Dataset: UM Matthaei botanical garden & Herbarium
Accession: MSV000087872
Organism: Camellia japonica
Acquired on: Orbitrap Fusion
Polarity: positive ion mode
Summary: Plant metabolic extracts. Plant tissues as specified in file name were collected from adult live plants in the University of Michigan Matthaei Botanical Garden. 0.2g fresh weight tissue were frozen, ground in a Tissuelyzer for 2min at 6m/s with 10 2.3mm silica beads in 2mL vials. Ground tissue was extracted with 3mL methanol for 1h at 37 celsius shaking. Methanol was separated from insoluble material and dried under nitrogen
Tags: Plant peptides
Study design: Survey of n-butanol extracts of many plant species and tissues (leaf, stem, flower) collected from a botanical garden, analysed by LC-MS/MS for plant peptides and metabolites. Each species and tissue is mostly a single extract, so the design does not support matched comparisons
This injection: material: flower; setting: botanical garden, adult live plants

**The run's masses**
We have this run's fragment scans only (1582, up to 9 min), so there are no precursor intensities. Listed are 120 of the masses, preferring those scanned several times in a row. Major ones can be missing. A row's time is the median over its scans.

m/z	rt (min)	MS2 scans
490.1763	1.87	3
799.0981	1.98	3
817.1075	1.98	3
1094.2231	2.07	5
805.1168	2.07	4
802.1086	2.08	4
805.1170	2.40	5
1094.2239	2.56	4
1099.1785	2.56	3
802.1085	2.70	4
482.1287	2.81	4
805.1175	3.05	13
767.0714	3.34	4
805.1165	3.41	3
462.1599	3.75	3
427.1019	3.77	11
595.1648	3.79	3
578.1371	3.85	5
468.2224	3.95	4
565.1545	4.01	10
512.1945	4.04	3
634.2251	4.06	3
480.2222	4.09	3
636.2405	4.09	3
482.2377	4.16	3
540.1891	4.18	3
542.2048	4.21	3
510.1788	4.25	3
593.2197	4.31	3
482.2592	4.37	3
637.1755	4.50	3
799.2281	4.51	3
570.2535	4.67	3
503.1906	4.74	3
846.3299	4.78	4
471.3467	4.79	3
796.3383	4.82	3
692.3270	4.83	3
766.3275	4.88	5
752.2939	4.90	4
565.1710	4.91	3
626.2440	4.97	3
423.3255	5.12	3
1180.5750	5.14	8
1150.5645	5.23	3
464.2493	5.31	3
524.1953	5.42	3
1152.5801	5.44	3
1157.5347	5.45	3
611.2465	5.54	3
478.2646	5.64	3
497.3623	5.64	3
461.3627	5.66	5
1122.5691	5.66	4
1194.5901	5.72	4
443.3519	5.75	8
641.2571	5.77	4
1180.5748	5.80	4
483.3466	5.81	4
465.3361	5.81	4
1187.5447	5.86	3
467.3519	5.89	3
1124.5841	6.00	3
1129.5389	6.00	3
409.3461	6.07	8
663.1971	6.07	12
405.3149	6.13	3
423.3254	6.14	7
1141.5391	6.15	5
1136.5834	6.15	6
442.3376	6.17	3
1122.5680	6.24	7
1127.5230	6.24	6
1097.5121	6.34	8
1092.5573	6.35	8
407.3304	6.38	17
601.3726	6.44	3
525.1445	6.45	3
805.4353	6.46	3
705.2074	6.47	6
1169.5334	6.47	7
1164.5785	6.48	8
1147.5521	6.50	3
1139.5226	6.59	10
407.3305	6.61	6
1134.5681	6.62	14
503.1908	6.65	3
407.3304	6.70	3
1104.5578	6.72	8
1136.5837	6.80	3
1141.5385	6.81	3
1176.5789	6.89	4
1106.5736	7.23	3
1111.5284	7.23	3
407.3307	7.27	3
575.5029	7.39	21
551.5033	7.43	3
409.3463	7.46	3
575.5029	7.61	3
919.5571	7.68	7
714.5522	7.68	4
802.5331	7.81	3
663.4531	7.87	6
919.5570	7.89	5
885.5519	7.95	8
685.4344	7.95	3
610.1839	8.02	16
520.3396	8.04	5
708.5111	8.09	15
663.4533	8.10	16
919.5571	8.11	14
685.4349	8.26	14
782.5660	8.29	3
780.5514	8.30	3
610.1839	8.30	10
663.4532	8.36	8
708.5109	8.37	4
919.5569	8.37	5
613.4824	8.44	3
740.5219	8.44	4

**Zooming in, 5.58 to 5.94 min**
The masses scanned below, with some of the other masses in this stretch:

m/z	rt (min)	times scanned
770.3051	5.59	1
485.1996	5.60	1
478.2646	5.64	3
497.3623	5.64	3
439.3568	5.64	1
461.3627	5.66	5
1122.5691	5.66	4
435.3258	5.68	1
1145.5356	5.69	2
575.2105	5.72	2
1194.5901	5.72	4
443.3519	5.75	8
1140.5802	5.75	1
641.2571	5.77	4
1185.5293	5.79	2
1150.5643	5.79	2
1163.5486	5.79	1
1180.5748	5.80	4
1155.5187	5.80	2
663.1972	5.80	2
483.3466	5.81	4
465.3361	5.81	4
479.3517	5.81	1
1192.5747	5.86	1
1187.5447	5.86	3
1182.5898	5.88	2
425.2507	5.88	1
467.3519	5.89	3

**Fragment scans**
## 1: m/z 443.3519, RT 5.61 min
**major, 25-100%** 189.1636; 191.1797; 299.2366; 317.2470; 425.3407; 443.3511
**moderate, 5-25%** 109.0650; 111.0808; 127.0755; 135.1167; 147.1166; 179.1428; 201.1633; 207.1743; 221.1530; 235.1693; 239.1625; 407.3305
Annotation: The ion is C29H47O3+.
Fragment ions: 109.0650 C7H9O+; 111.0808 C7H11O+; 127.0755 C7H11O2+; 135.1167 C10H15+; 147.1166 C11H15+; 179.1428 C12H19O+; 189.1636 C14H21+; 191.1797 C14H23+; 201.1633 C15H21+; 207.1743 C14H23O+; 221.1530 C14H21O2+; 235.1693 C15H23O2+; 299.2366 C21H31O+; 317.2470 C21H33O2+; 407.3305 C29H43O+; 425.3407 C29H45O2+; 443.3511 C29H47O3+ precursor

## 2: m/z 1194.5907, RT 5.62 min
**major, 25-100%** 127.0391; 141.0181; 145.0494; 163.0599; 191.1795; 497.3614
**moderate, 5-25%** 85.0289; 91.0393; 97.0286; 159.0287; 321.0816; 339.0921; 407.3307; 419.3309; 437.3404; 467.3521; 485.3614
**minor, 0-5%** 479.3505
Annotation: Likely formula C56H88O26 ([M+NH4]+, ion C56H92NO26+).
Fragment ions: 85.0289 C4H5O2+; 91.0393 C3H7O3+; 97.0286 C5H5O2+; 127.0391 C6H7O3+; 141.0181 C6H5O4+; 145.0494 C6H9O4+; 159.0287 C6H7O5+; 163.0599 C6H11O5+; 191.1795 C14H23+; 321.0816 C12H17O10+; 339.0921 C12H19O11+; 407.3307 C29H43O+; 419.3309 C30H43O+; 437.3404 C30H45O2+; 467.3521 C31H47O3+; 479.3505 C32H47O3+; 485.3614 C31H49O4+; 497.3614 C32H49O4+

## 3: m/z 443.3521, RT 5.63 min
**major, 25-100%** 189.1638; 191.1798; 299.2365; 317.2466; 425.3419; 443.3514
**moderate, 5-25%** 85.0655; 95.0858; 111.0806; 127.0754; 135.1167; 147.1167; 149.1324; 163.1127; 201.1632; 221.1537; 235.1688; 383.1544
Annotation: The ion is C29H47O3+.
Fragment ions: 85.0655 C5H9O+; 95.0858 C7H11+; 111.0806 C7H11O+; 127.0754 C7H11O2+; 135.1167 C10H15+; 147.1167 C11H15+; 149.1324 C11H17+; 163.1127 C11H15O+; 189.1638 C14H21+; 191.1798 C14H23+; 201.1632 C15H21+; 221.1537 C14H21O2+; 235.1688 C15H23O2+; 299.2365 C21H31O+; 317.2466 C21H33O2+; 425.3419 C29H45O2+; 443.3514 C29H47O3+ precursor

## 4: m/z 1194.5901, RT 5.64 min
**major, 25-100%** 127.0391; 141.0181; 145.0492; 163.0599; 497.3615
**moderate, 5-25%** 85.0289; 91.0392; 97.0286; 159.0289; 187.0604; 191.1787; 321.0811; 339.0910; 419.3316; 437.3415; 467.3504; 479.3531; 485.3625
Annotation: Likely formula C56H88O26 ([M+NH4]+, ion C56H92NO26+).
Fragment ions: 85.0289 C4H5O2+; 91.0392 C3H7O3+; 97.0286 C5H5O2+; 127.0391 C6H7O3+; 141.0181 C6H5O4+; 145.0492 C6H9O4+; 159.0289 C6H7O5+; 163.0599 C6H11O5+; 187.0604 C8H11O5+; 191.1787 C14H23+; 321.0811 C12H17O10+; 419.3316 C30H43O+; 437.3415 C30H45O2+; 479.3531 C32H47O3+; 485.3625 C31H49O4+; 497.3615 C32H49O4+

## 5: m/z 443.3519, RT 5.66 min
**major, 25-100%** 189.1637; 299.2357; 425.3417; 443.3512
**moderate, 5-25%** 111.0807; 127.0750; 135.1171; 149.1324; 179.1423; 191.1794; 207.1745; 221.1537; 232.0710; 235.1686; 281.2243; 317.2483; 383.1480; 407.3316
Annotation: The ion is C29H47O3+.
Fragment ions: 111.0807 C7H11O+; 127.0750 C7H11O2+; 135.1171 C10H15+; 149.1324 C11H17+; 179.1423 C12H19O+; 189.1637 C14H21+; 191.1794 C14H23+; 207.1745 C14H23O+; 221.1537 C14H21O2+; 235.1686 C15H23O2+; 317.2483 C21H33O2+; 407.3316 C29H43O+; 425.3417 C29H45O2+; 443.3512 C29H47O3+ precursor

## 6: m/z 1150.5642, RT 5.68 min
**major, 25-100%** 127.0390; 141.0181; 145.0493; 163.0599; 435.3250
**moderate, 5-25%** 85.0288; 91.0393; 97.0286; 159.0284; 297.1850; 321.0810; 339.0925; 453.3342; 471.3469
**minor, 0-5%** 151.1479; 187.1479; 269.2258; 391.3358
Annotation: Likely formula C54H84O25 ([M+NH4]+, ion C54H88NO25+). Class: Prenol lipids.
Chance of each structure for C54H84O25 [M+NH4]+: CC1(C)CC2C3=CCC4C5(C)CCC(OC6OC(C(=O)O)C(O)C(OC7OC(CO)C(O)C(O)C7OC7OC(CO)C(O)C(O)C7O)C6OC6OC(CO)C(O)C(O)C6O)C(C)(C)C5CCC4(C)C3(C)CC(O)C23CC1OC3=O (in silico), p=9%; Saponoside A, CC1(C)CCC2(C(=O)OC3OC(COC4OC(CO)C(O)C(O)C4O)C(O)C(OC4OC(CO)C(O)C(O)C4O)C3O)CCC3(C)C(=CCC4C5(C)CCC(OC6OC(C(=O)O)C(O)C(O)C6O)C(C)(C=O)C5CCC43C)C2C1, p=5%; CC1(C)CCC2(C(=O)O)C(=O)CC3(C)C(=CCC4C5(C)CCC(OC6OC(C(=O)O)C(O)C(OC7OC(CO)C(O)C(O)C7OC7OC(CO)C(O)C(O)C7O)C6OC6OC(CO)C(O)C(O)C6O)C(C)(C)C5CCC43C)C2C1, p=5%; CC(=O)OC1C(OC=C(C)C(=O)O)C(C)(C)CC2C3=CCC4C5(C)CCC(OC6OC(C(=O)O)C(OC7OC(CO)C(O)C(O)C7O)C(O)C6OC6OC(CO)C(O)C(O)C6O)C(C)(CO)C5CCC4(C)C3(C)CC(O)C21CO, p=3%; something else, p=78%
Fragment ions: 85.0288 C4H5O2+; 91.0393 C3H7O3+; 97.0286 C5H5O2+; 127.0390 C6H7O3+; 141.0181 C6H5O4+; 145.0493 C6H9O4+; 159.0284 C6H7O5+; 163.0599 C6H11O5+; 187.1479 C14H19+; 297.1850 C20H25O2+; 321.0810 C12H17O10+; 339.0925 C12H19O11+; 435.3250 C30H43O2+; 471.3469 C30H47O4+

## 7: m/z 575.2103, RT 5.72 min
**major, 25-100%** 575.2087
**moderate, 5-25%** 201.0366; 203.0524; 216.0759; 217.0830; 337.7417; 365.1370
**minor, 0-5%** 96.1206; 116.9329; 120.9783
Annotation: Likely formula C27H36O12 ([M+Na]+, ion C27H36NaO12+).
Chance of each structure for C27H36O12 [M+Na]+: C=CCc1cc(OC)c(OC(CO)C(OC2OC(CO)C(O)C(O)C2O)c2ccc(O)c(OC)c2)c(OC)c1 (in silico), p=13%; COCC=Cc1ccc(OC(CO)C(OC2OC(CO)C(O)C(O)C2O)c2ccc(O)c(OC)c2)c(OC)c1 (in silico), p=8%; something else, p=79%
Fragment ions: 201.0366 C6H10NaO6+; 203.0524 C6H12NaO6+; 216.0759 C11H13NaO3+•; 217.0830 C11H14NaO3+; 365.1370 C20H22NaO5+; 575.2087 C27H36NaO12+ precursor

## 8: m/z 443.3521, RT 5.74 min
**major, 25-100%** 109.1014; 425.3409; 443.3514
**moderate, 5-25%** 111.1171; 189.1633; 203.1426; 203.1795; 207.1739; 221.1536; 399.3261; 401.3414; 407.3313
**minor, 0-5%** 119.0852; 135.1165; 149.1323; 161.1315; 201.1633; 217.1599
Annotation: The ion is C29H47O3+.
Fragment ions: 109.1014 C8H13+; 111.1171 C8H15+; 119.0852 C9H11+; 135.1165 C10H15+; 149.1323 C11H17+; 189.1633 C14H21+; 201.1633 C15H21+; 203.1426 C14H19O+; 203.1795 C15H23+; 207.1739 C14H23O+; 221.1536 C14H21O2+; 399.3261 C27H43O2+; 401.3414 C27H45O2+; 407.3313 C29H43O+; 425.3409 C29H45O2+; 443.3514 C29H47O3+ precursor

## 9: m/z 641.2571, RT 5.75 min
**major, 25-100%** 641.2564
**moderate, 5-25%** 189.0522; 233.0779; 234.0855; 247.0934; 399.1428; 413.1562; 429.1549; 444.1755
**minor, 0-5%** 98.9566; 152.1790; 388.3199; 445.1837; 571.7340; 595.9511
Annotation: Likely formula C32H42O12 ([M+Na]+, ion C32H42NaO12+). Class: Dibenzylbutane lignans.
Fragment ions: 189.0522 C9H10NaO3+; 233.0779 C11H14NaO4+; 234.0855 C11H15NaO4+•; 247.0934 C12H16NaO4+; 413.1562 C21H26NaO7+; 429.1549 C23H25O8+; 444.1755 C22H29NaO8+•; 445.1837 C22H30NaO8+; 641.2564 C32H42NaO12+ precursor

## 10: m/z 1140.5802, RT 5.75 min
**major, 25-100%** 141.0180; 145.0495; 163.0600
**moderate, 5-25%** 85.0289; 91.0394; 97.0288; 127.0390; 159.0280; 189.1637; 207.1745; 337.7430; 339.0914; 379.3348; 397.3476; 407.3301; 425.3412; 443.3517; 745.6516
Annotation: Likely formula C53H86O25 ([M+NH4]+, ion C53H90NO25+).
Fragment ions: 85.0289 C4H5O2+; 91.0394 C3H7O3+; 97.0288 C5H5O2+; 127.0390 C6H7O3+; 141.0180 C6H5O4+; 145.0495 C6H9O4+; 159.0280 C6H7O5+; 163.0600 C6H11O5+; 189.1637 C14H21+; 207.1745 C14H23O+; 339.0914 C12H19O11+; 379.3348 C28H43+; 397.3476 C28H45O+; 407.3301 C29H43O+; 425.3412 C29H45O2+; 443.3517 C29H47O3+

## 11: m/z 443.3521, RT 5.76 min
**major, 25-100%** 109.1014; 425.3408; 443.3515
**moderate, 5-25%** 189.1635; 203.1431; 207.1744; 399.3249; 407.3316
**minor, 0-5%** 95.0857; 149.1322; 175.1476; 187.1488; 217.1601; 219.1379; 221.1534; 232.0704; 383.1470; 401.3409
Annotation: The ion is C29H47O3+.
Fragment ions: 95.0857 C7H11+; 109.1014 C8H13+; 149.1322 C11H17+; 175.1476 C13H19+; 187.1488 C14H19+; 189.1635 C14H21+; 203.1431 C14H19O+; 207.1744 C14H23O+; 219.1379 C14H19O2+; 221.1534 C14H21O2+; 399.3249 C27H43O2+; 401.3409 C27H45O2+; 407.3316 C29H43O+; 425.3408 C29H45O2+; 443.3515 C29H47O3+ precursor

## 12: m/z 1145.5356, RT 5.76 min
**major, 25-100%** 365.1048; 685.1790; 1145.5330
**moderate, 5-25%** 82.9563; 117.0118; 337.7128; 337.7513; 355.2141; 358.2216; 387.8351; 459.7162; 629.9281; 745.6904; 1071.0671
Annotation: Comes out with scan 10, and together they fit one molecule, C53H86O25, as [M+NH4]+ there and [M+Na]+ here. So this ion is probably C53H86NaO25+.
Fragment ions: 365.1048 C12H22NaO11+; 685.1790 C24H38NaO21+; 1145.5330 C53H86NaO25+ precursor

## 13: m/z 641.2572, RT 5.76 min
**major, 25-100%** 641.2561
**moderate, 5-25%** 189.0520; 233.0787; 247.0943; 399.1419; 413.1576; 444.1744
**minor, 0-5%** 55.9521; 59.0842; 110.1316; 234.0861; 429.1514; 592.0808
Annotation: Likely formula C32H42O12 ([M+Na]+, ion C32H42NaO12+). Class: Dibenzylbutane lignans.
Fragment ions: 189.0520 C9H10NaO3+; 233.0787 C11H14NaO4+; 234.0861 C11H15NaO4+•; 247.0943 C12H16NaO4+; 399.1419 C20H24NaO7+; 413.1576 C21H26NaO7+; 429.1514 C21H26NaO8+; 444.1744 C22H29NaO8+•; 641.2561 C32H42NaO12+ precursor

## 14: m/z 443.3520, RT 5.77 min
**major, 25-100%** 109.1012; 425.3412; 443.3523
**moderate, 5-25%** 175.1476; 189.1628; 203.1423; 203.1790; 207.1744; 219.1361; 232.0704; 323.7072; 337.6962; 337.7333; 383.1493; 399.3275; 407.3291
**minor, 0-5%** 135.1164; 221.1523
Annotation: The ion is C29H47O3+.
Chance of each structure for C29H46O3 [M+H]+: 4beta-methylzymosterol-4alpha-carboxylate, CC(C)=CCCC(C)C1CCC2C3=C(CCC21C)C1(C)CCC(O)C(C)(C(=O)O)C1CC3, p=11%; CC(CCC=CC(=O)O)C1CCC2(C)C3=C(CCC12C)C1(C)CCC(O)C(C)(C)C1CC3, p=3%; CC(=CCCC(C)C1CCC2C3CCC4C(C)(C)C(O)CCC45CC35CCC12C)C(=O)O, p=3%; something else, p=83%
Fragment ions: 109.1012 C8H13+; 135.1164 C10H15+; 175.1476 C13H19+; 203.1423 C14H19O+; 203.1790 C15H23+; 207.1744 C14H23O+; 399.3275 C27H43O2+; 425.3412 C29H45O2+; 443.3523 C29H47O3+ precursor

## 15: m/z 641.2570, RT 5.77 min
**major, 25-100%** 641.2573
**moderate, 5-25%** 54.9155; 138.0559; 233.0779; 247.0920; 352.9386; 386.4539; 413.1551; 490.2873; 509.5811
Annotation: The ion is C32H42NaO12+. This scan alone may not settle the call.

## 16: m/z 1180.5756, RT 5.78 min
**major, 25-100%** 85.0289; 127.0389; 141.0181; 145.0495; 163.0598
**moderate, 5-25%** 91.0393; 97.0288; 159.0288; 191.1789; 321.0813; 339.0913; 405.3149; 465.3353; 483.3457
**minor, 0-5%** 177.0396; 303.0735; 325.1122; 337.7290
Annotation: Likely formula C55H86O26 ([M+NH4]+, ion C55H90NO26+). Class: Organooxygen compounds.
Fragment ions: 85.0289 C4H5O2+; 91.0393 C3H7O3+; 97.0288 C5H5O2+; 127.0389 C6H7O3+; 141.0181 C6H5O4+; 145.0495 C6H9O4+; 159.0288 C6H7O5+; 163.0598 C6H11O5+; 177.0396 C6H9O6+; 191.1789 C14H23+; 321.0813 C12H17O10+; 339.0913 C12H19O11+; 405.3149 C29H41O+; 465.3353 C31H45O3+; 483.3457 C31H47O4+

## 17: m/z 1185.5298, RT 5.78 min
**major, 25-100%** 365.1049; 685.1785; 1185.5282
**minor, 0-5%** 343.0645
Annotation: Comes out with scan 16, and the two masses fit one molecule, C55H86O26, as [M+NH4]+ there and [M+Na]+ here. So this ion is probably C55H86NaO26+.
Fragment ions: 343.0645 C12H16NaO10+; 365.1049 C12H22NaO11+; 685.1785 C24H38NaO21+; 1185.5282 C55H86NaO26+ precursor

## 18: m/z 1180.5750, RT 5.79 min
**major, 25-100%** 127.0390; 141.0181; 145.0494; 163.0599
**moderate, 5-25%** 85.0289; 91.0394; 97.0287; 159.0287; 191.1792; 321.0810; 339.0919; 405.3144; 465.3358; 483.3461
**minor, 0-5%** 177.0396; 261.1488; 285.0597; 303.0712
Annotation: Likely formula C55H86O26 ([M+NH4]+, ion C55H90NO26+). Class: Organooxygen compounds.
Fragment ions: 85.0289 C4H5O2+; 91.0394 C3H7O3+; 97.0287 C5H5O2+; 127.0390 C6H7O3+; 141.0181 C6H5O4+; 145.0494 C6H9O4+; 159.0287 C6H7O5+; 163.0599 C6H11O5+; 191.1792 C14H23+; 321.0810 C12H17O10+; 339.0919 C12H19O11+; 405.3144 C29H41O+; 465.3358 C31H45O3+; 483.3461 C31H47O4+

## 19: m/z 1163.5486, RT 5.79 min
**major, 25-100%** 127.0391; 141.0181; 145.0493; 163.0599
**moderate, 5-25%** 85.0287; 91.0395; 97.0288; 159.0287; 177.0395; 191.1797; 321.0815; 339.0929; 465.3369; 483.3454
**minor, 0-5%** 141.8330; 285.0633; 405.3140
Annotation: Comes out with scan 16, and together they fit one molecule, C55H86O26, as [M+NH4]+ there and [M+H]+ here. So this ion is probably C55H87O26+.
Fragment ions: 85.0287 C4H5O2+; 91.0395 C3H7O3+; 97.0288 C5H5O2+; 127.0391 C6H7O3+; 141.0181 C6H5O4+; 145.0493 C6H9O4+; 159.0287 C6H7O5+; 163.0599 C6H11O5+; 177.0395 C6H9O6+; 191.1797 C14H23+; 321.0815 C12H17O10+; 339.0929 C12H19O11+; 405.3140 C29H41O+; 465.3369 C31H45O3+; 483.3454 C31H47O4+

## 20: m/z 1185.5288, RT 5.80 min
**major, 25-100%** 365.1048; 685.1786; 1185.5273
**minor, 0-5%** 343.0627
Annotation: Comes out with scan 16, and together they fit one molecule, C55H86O26, as [M+NH4]+ there and [M+Na]+ here. So this ion is probably C55H86NaO26+.
Fragment ions: 343.0627 C12H16NaO10+; 365.1048 C12H22NaO11+; 685.1786 C24H38NaO21+; 1185.5273 C55H86NaO26+ precursor

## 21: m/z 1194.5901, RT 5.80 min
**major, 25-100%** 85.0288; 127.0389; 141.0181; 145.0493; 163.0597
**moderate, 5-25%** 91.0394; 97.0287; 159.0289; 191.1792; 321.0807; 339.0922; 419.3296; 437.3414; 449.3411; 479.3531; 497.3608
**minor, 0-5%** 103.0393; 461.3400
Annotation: Likely formula C56H88O26 ([M+NH4]+, ion C56H92NO26+).
Fragment ions: 85.0288 C4H5O2+; 91.0394 C3H7O3+; 97.0287 C5H5O2+; 103.0393 C4H7O3+; 127.0389 C6H7O3+; 141.0181 C6H5O4+; 145.0493 C6H9O4+; 159.0289 C6H7O5+; 163.0597 C6H11O5+; 191.1792 C14H23+; 321.0807 C12H17O10+; 339.0922 C12H19O11+; 419.3296 C30H43O+; 437.3414 C30H45O2+; 449.3411 C31H45O2+; 461.3400 C32H45O2+; 479.3531 C32H47O3+

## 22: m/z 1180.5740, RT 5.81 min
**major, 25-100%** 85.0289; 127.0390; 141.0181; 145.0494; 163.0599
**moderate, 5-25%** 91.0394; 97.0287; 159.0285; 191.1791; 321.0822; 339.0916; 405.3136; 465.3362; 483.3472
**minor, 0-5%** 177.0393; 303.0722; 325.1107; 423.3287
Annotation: Likely formula C55H86O26 ([M+NH4]+, ion C55H90NO26+). Class: Organooxygen compounds.
Fragment ions: 85.0289 C4H5O2+; 91.0394 C3H7O3+; 97.0287 C5H5O2+; 127.0390 C6H7O3+; 141.0181 C6H5O4+; 145.0494 C6H9O4+; 159.0285 C6H7O5+; 163.0599 C6H11O5+; 191.1791 C14H23+; 303.0722 C12H15O9+; 321.0822 C12H17O10+; 339.0916 C12H19O11+; 465.3362 C31H45O3+; 483.3472 C31H47O4+

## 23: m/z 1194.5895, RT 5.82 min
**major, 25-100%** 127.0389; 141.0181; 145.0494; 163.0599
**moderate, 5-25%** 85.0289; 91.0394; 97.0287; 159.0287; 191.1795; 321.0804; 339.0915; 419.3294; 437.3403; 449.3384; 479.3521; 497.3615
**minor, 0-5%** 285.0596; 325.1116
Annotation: Likely formula C56H88O26 ([M+NH4]+, ion C56H92NO26+).
Fragment ions: 85.0289 C4H5O2+; 91.0394 C3H7O3+; 97.0287 C5H5O2+; 127.0389 C6H7O3+; 141.0181 C6H5O4+; 145.0494 C6H9O4+; 159.0287 C6H7O5+; 163.0599 C6H11O5+; 191.1795 C14H23+; 339.0915 C12H19O11+; 437.3403 C30H45O2+; 479.3521 C32H47O3+; 497.3615 C32H49O4+

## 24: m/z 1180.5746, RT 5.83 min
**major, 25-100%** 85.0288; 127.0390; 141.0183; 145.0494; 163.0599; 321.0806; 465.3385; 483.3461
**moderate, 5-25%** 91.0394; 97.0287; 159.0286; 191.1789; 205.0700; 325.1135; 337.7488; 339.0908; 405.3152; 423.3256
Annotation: The ion is C55H90NO26+. Class: Organooxygen compounds.
Fragment ions: 85.0288 C4H5O2+; 91.0394 C3H7O3+; 97.0287 C5H5O2+; 127.0390 C6H7O3+; 141.0183 C6H5O4+; 145.0494 C6H9O4+; 159.0286 C6H7O5+; 163.0599 C6H11O5+; 191.1789 C14H23+; 205.0700 C8H13O6+; 321.0806 C12H17O10+; 325.1135 C12H21O10+; 405.3152 C29H41O+; 423.3256 C29H43O2+; 465.3385 C34H43N+•; 483.3461 C31H47O4+

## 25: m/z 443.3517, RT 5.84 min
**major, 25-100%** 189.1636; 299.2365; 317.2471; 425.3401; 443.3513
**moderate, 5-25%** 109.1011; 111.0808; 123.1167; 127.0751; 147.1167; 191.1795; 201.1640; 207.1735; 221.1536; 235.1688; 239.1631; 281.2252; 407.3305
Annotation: The ion is C29H47O3+.
Fragment ions: 109.1011 C8H13+; 111.0808 C7H11O+; 123.1167 C9H15+; 127.0751 C7H11O2+; 147.1167 C11H15+; 189.1636 C14H21+; 191.1795 C14H23+; 201.1640 C15H21+; 207.1735 C14H23O+; 221.1536 C14H21O2+; 235.1688 C15H23O2+; 299.2365 C21H31O+; 317.2471 C21H33O2+; 407.3305 C29H43O+; 425.3401 C29H45O2+; 443.3513 C29H47O3+ precursor

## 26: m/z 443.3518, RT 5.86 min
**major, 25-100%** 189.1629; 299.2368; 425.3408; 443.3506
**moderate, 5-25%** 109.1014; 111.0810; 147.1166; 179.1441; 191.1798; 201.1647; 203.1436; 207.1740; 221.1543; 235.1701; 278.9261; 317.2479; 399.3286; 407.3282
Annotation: The ion is C29H47O3+.
Fragment ions: 109.1014 C8H13+; 111.0810 C7H11O+; 147.1166 C11H15+; 179.1441 C12H19O+; 191.1798 C14H23+; 201.1647 C15H21+; 203.1436 C14H19O+; 207.1740 C14H23O+; 221.1543 C14H21O2+; 235.1701 C15H23O2+; 299.2368 C21H31O+; 317.2479 C21H33O2+; 425.3408 C29H45O2+; 443.3506 C29H47O3+ precursor

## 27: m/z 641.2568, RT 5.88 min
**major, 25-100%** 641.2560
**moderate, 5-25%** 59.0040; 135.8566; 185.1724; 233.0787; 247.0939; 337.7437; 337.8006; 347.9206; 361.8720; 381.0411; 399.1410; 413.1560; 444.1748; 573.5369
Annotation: Tentative composition C32H42NaO12+.
Fragment ions: 233.0787 C11H14NaO4+; 247.0939 C12H16NaO4+; 399.1410 C20H24NaO7+; 413.1560 C21H26NaO7+; 444.1748 C22H29NaO8+•; 641.2560 C32H42NaO12+ precursor

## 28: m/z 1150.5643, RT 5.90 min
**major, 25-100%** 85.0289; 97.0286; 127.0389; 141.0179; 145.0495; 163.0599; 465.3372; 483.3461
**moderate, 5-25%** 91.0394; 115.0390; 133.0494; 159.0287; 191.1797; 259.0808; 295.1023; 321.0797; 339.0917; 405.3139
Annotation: Likely formula C54H84O25 ([M+NH4]+, ion C54H88NO25+).
Fragment ions: 85.0289 C4H5O2+; 91.0394 C3H7O3+; 97.0286 C5H5O2+; 115.0390 C5H7O3+; 127.0389 C6H7O3+; 133.0494 C5H9O4+; 141.0179 C6H5O4+; 145.0495 C6H9O4+; 159.0287 C6H7O5+; 163.0599 C6H11O5+; 191.1797 C14H23+; 259.0808 C11H15O7+; 295.1023 C11H19O9+; 339.0917 C12H19O11+; 465.3372 C31H45O3+; 483.3461 C31H47O4+

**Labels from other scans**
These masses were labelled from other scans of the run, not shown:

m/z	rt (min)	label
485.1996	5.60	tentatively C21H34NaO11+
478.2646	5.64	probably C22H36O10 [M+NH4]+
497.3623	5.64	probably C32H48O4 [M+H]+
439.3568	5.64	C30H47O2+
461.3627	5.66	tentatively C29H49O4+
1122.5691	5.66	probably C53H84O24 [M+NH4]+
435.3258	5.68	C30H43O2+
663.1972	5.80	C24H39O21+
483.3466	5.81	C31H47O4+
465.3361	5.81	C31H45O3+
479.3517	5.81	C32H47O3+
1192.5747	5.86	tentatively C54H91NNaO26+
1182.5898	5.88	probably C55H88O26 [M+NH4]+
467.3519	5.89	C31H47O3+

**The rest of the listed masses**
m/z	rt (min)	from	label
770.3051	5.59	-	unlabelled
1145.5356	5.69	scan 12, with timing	probably [M+Na]+ of the molecule that gives 1140.5802 (C53H86O25)
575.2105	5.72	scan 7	probably C27H36O12 [M+Na]+
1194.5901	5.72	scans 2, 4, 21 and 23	probably C56H88O26 [M+NH4]+
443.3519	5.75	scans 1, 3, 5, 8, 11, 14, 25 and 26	C29H47O3+
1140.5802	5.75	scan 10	probably C53H86O25 [M+NH4]+
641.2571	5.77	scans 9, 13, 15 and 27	probably C32H42O12 [M+Na]+
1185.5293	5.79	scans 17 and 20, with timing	probably [M+Na]+ of the molecule that gives 1180.5748 (C55H86O26)
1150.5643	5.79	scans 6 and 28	probably C54H84O25 [M+NH4]+
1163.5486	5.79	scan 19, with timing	probably [M+H]+ of the molecule that gives 1180.5748 (C55H86O26)
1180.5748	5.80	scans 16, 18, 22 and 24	probably C55H86O26 [M+NH4]+
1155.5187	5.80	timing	probably [M+Na]+ of the molecule that gives 1150.5643 (C54H84O25)
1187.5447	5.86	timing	probably [M+Na]+ of the molecule that gives 1182.5898 (C55H88O26)
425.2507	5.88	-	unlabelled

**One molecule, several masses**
- At 5.75 min, 2 masses probably come from one molecule, C53H86O25: 1140.5802 [M+NH4]+ and 1145.5356 [M+Na]+.
- At 5.79 min, 2 masses probably come from one molecule, C54H84O25: 1150.5643 [M+NH4]+ and 1155.5187 [M+Na]+.
- At 5.80 min, 3 masses probably come from one molecule, C55H86O26: 1180.5748 [M+NH4]+, 1163.5486 [M+H]+ and 1185.5293 [M+Na]+.
- At 5.88 min, 2 masses probably come from one molecule, C55H88O26: 1182.5898 [M+NH4]+ and 1187.5447 [M+Na]+.